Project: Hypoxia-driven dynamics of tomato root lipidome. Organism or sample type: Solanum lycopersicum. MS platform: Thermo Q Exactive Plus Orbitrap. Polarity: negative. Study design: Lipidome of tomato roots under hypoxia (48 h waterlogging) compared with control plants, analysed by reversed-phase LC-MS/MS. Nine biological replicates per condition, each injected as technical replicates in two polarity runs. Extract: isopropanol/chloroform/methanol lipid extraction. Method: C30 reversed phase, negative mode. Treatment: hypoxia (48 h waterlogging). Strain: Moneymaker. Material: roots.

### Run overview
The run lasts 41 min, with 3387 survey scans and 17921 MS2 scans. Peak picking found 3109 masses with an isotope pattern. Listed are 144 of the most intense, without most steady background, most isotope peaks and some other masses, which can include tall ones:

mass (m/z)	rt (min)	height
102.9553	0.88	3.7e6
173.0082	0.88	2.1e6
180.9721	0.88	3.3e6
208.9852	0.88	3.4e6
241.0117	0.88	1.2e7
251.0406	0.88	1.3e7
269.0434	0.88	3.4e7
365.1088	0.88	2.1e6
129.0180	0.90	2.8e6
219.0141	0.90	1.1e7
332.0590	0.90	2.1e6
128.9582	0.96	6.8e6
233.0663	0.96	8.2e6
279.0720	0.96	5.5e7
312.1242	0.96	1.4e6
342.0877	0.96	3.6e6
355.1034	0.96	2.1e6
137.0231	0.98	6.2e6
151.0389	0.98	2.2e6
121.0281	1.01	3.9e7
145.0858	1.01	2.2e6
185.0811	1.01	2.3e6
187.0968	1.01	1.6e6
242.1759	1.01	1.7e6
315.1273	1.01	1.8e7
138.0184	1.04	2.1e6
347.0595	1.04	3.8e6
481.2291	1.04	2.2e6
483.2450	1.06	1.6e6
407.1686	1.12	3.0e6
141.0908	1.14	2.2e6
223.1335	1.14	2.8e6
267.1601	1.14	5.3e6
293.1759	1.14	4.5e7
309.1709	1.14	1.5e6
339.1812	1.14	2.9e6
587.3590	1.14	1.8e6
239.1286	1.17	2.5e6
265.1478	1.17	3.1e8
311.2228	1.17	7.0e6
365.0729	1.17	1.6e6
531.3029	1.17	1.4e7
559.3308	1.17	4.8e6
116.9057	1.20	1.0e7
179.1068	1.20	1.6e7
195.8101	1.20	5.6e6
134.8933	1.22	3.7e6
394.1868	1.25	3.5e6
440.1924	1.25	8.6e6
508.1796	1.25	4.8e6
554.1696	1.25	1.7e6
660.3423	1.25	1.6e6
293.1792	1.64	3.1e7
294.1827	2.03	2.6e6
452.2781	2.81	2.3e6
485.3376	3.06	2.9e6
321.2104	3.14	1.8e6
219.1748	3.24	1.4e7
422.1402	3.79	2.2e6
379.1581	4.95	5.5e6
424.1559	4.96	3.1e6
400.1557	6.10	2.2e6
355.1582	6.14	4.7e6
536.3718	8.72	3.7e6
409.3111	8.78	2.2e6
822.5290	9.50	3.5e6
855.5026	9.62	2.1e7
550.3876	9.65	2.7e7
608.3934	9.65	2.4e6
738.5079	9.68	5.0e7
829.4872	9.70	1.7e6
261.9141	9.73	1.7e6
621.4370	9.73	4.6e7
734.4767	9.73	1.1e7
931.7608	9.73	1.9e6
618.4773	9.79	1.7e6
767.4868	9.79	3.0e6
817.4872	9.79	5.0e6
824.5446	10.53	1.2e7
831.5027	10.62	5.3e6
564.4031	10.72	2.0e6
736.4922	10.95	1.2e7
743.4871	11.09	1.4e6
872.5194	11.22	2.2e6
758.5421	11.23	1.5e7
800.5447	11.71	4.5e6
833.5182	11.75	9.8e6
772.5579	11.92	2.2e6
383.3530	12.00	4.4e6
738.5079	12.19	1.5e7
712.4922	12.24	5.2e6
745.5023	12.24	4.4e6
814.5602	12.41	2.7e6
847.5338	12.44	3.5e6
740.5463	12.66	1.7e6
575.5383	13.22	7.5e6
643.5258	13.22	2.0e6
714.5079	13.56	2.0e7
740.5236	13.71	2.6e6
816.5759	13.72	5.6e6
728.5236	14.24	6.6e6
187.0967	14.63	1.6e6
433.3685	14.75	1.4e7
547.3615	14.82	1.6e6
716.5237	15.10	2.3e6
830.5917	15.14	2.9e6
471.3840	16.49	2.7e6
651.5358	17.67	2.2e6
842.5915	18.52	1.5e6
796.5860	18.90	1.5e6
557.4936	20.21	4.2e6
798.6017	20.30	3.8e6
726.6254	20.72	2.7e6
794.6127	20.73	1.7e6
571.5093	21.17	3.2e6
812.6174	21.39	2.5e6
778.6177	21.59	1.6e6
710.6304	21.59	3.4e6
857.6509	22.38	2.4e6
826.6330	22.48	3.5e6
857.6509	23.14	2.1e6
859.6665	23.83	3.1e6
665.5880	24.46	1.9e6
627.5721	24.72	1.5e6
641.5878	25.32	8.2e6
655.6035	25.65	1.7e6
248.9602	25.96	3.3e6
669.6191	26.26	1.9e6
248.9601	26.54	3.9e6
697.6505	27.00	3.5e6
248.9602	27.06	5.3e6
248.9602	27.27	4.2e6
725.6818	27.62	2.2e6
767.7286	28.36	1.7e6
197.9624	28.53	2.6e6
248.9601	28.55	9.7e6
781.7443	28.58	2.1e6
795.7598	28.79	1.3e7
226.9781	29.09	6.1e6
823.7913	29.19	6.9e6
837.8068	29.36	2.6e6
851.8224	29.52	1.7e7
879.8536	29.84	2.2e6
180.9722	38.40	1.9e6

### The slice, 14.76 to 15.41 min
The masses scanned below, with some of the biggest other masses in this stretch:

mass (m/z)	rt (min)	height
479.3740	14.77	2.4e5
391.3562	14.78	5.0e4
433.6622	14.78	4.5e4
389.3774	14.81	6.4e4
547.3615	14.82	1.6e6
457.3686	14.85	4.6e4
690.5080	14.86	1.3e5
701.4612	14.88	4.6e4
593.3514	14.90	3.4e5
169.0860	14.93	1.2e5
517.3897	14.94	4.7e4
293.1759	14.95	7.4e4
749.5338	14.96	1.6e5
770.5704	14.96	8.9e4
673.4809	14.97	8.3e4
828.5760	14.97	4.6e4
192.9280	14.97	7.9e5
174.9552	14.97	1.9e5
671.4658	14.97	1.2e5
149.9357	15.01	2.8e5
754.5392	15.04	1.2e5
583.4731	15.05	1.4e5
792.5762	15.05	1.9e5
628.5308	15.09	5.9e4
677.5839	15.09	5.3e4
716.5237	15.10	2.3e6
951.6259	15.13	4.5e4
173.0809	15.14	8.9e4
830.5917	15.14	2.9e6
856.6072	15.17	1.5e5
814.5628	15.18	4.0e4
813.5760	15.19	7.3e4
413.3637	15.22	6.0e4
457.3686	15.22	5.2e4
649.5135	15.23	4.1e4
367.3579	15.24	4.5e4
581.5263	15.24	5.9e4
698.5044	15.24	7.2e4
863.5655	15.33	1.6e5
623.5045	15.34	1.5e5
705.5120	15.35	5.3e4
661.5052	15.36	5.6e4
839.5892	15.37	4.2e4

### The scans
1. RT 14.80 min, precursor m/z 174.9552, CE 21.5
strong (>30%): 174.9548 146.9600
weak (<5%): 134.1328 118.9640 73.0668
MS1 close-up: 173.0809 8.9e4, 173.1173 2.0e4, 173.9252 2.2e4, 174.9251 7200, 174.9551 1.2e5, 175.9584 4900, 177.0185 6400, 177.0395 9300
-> Likely inorganic or metal-containing ion. Confidence 0.65.

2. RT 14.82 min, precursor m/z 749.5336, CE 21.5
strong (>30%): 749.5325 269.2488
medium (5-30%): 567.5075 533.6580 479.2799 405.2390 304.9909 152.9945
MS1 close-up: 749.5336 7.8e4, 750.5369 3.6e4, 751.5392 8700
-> PG 17:0_17:0, C40H79O10P, [M-H]-; phosphatidylglycerol (or its isomer BMP) by its class-specific fragments.
Fragment ions:
- 269.2488 C17H33O2-
- 749.5325 C40H78O10P- (precursor)

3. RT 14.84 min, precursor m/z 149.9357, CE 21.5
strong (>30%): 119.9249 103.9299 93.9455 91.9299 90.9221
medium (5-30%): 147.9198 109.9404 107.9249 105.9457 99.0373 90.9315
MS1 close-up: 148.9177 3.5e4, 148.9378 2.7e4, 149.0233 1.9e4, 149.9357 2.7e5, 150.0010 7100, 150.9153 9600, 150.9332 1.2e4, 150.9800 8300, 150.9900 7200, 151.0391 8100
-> Likely inorganic or metal-containing ion. Confidence 0.80.

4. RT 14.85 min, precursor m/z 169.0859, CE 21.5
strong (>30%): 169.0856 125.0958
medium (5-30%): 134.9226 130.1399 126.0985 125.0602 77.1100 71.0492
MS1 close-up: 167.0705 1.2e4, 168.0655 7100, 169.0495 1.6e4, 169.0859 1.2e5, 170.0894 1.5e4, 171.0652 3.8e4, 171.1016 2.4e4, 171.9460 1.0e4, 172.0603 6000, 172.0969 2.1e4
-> Mass differences fit CO2 to 125.0958.

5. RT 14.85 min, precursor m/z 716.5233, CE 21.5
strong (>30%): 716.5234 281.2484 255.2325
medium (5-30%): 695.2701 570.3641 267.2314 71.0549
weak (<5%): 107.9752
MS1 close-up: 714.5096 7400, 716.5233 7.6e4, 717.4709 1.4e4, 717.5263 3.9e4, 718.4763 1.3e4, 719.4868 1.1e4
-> Likely formula C39H76NO8P ([M-H]-, ion C39H75NO8P-). Confidence 0.95. Likely class: Glycerophospholipids.
Fragment ions:
- 255.2325 C16H31O2-
- 281.2484 C18H33O2-
- 716.5234 C39H75NO8P- (precursor)

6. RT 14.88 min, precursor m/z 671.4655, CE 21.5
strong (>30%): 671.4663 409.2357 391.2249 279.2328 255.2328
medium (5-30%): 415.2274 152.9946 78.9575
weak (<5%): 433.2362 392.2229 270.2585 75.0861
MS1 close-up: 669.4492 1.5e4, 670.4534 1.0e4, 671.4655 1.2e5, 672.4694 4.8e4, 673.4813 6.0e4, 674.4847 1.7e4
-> Lipid: PA 16:0_18:2 (C37H69O8P, [M-H]-).
Fragment ions:
- 255.2328 C16H31O2-
- 279.2328 C18H31O2-
- 391.2249 C19H36O6P-
- 409.2357 C19H38O7P-
- 433.2362 C21H38O7P-
- 671.4663 C37H68O8P- (precursor)

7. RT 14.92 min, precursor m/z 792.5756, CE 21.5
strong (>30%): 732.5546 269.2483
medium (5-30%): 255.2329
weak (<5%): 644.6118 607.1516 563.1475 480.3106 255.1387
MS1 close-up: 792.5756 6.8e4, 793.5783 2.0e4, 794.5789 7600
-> Lipid: PC 16:0_17:0 (C41H82NO8P, [M+HCOO]-). Branching and the place of the chain on the backbone are not determined.
Fragment ions:
- 255.2329 C16H31O2-
- 269.2483 C17H33O2-
- 732.5546 C40H79NO8P- loss of C2H4O2

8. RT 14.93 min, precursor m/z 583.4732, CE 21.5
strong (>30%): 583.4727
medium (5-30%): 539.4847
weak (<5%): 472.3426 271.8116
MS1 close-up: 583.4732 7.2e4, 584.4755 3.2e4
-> Best ion formula, uncertain: C38H63O4-.

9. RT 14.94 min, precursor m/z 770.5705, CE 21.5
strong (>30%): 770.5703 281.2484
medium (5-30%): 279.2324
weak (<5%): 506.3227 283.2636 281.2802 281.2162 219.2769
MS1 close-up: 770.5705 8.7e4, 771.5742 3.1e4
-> Likely formula C43H82NO8P ([M-H]-, ion C43H81NO8P-). Confidence 0.98. Likely class: Glycerophospholipids.
Fragment ions:
- 279.2324 C18H31O2-
- 281.2484 C18H33O2-
- 770.5703 C43H81NO8P- (precursor)
Possible structures for C43H82NO8P [M-H]- (probability):
- PE-NMe2(18:1(11Z)/18:1(9Z)), CCCCCCC=CCCCCCCCCCC(=O)OCC(COP(=O)(O)OCCN(C)C)OC(=O)CCCCCCCC=CCCCCCCCC (0.14)
- other (0.86)

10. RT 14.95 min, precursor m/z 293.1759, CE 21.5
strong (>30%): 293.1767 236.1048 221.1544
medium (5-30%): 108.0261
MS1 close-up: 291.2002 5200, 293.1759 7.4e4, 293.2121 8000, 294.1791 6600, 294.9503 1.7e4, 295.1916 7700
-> The ion is C17H25O4-. Confidence 0.92.
Fragment ions:
- 221.1544 C14H21O2- loss of C3H4O2
- 236.1048 C13H16O4-•
- 293.1767 C17H25O4- (precursor)

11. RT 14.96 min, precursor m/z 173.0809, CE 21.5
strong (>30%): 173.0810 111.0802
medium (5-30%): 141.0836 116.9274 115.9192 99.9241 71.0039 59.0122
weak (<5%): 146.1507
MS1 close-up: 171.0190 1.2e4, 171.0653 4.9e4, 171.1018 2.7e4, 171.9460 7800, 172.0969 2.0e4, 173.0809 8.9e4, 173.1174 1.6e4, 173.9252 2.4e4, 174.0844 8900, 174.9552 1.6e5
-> Likely inorganic or metal-containing ion. This scan alone may not settle the call. Confidence 0.78.

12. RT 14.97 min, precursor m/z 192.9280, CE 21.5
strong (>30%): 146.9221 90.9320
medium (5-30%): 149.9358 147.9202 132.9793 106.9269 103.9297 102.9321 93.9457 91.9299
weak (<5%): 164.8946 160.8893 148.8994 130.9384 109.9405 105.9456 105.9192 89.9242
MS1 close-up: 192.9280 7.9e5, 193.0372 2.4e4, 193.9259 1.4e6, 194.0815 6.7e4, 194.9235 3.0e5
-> Likely inorganic or metal-containing ion. Confidence 0.80.

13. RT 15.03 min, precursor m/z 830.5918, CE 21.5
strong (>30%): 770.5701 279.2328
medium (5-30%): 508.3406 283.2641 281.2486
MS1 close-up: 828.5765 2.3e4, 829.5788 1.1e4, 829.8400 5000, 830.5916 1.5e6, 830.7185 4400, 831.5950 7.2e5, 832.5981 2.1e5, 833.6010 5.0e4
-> Lipid: PC 18:0_18:2 (C44H84NO8P, [M+HCOO]-).
Fragment ions:
- 279.2328 C18H31O2-
- 281.2486 C18H33O2-
- 283.2641 C18H35O2-
- 508.3406 C25H51NO7P-
- 770.5701 C43H81NO8P- loss of C2H4O2

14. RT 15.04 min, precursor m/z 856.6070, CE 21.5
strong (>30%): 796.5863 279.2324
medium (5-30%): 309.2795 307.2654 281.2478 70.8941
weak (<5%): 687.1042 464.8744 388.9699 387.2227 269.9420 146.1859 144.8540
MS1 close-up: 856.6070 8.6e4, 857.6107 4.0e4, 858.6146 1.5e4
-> phosphatidylcholine; PC 18:2_20:1; C46H86NO8P; [M+HCOO]-.
Fragment ions:
- 279.2324 C18H31O2-
- 281.2478 C18H33O2-
- 309.2795 C20H37O2-
- 796.5863 C45H83NO8P- loss of C2H4O2

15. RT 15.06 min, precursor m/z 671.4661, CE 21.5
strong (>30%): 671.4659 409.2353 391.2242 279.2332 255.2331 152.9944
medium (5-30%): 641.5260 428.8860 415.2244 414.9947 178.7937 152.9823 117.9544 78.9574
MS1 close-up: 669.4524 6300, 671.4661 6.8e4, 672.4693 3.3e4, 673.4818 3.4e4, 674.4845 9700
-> Lipid: PA 16:0_18:2 (C37H69O8P, [M-H]-).
Fragment ions:
- 255.2331 C16H31O2-
- 279.2332 C18H31O2-
- 391.2242 C19H36O6P-
- 409.2353 C19H38O7P-
- 415.2244 C21H36O6P-
- 671.4659 C37H68O8P- (precursor)

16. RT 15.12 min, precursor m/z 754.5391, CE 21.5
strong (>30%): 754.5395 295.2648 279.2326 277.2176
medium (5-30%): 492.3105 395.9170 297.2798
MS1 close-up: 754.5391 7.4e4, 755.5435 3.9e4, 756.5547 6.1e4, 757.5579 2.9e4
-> Likely formula C42H78NO8P ([M-H]-, ion C42H77NO8P-). Confidence 0.99. Likely class: Glycerophospholipids.
Fragment ions:
- 277.2176 C18H29O2-
- 279.2326 C18H31O2-
- 295.2648 C19H35O2-
- 297.2798 C19H37O2-
- 754.5395 C42H77NO8P- (precursor)

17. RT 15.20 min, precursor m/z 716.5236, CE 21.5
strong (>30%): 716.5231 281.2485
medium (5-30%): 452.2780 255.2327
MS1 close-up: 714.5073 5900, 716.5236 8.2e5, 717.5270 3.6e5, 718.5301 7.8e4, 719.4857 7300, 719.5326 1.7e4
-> phosphatidylethanolamine; PE 16:0_18:1; C39H76NO8P; [M-H]-.
Fragment ions:
- 255.2327 C16H31O2-
- 281.2485 C18H33O2-
- 452.2780 C21H43NO7P-
- 716.5231 C39H75NO8P- (precursor)

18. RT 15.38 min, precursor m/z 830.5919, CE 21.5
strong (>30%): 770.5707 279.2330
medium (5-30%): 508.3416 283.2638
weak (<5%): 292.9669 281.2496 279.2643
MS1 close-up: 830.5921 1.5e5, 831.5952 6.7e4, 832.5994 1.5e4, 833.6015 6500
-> Lipid: PC 18:0_18:2 (C44H84NO8P, [M+HCOO]-). Double-bond positions are not determined.
Fragment ions:
- 279.2330 C18H31O2-
- 283.2638 C18H35O2-
- 508.3416 C25H51NO7P-
- 770.5707 C43H81NO8P- loss of C2H4O2

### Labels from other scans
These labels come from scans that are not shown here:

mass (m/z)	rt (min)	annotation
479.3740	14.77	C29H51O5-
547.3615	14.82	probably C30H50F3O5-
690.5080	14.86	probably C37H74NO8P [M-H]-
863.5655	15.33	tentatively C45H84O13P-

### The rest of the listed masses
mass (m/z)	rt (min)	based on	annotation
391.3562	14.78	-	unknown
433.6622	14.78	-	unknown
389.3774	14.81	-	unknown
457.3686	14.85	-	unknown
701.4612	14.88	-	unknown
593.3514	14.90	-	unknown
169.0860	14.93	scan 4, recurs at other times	unknown (perhaps background, or a peak's tail)
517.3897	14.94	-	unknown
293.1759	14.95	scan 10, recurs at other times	C17H25O4- (perhaps background, or a peak's tail)
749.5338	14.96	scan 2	PG 17:0_17:0 or its isomer BMP, C40H79O10P [M-H]-
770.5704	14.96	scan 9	probably C43H82NO8P [M-H]-
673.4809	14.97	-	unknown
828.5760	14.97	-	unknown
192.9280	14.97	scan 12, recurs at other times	probably an inorganic or metal-containing ion (perhaps background, or a peak's tail)
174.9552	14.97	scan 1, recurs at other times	probably an inorganic or metal-containing ion (perhaps background, or a peak's tail)
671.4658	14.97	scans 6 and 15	PA 16:0_18:2, C37H69O8P [M-H]-
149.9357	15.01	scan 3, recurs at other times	probably an inorganic or metal-containing ion (perhaps background, or a peak's tail)
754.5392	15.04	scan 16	probably C42H78NO8P [M-H]-
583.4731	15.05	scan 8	tentatively C38H63O4-
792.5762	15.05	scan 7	PC 16:0_17:0, C41H82NO8P [M+HCOO]-
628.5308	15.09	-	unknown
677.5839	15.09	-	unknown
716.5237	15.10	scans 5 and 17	PE 16:0_18:1, C39H76NO8P [M-H]-
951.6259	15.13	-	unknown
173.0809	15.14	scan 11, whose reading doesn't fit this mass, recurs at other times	unknown (perhaps background, or a peak's tail)
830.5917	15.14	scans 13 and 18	PC 18:0_18:2, C44H84NO8P [M+HCOO]-
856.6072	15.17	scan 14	PC 18:2_20:1, C46H86NO8P [M+HCOO]-
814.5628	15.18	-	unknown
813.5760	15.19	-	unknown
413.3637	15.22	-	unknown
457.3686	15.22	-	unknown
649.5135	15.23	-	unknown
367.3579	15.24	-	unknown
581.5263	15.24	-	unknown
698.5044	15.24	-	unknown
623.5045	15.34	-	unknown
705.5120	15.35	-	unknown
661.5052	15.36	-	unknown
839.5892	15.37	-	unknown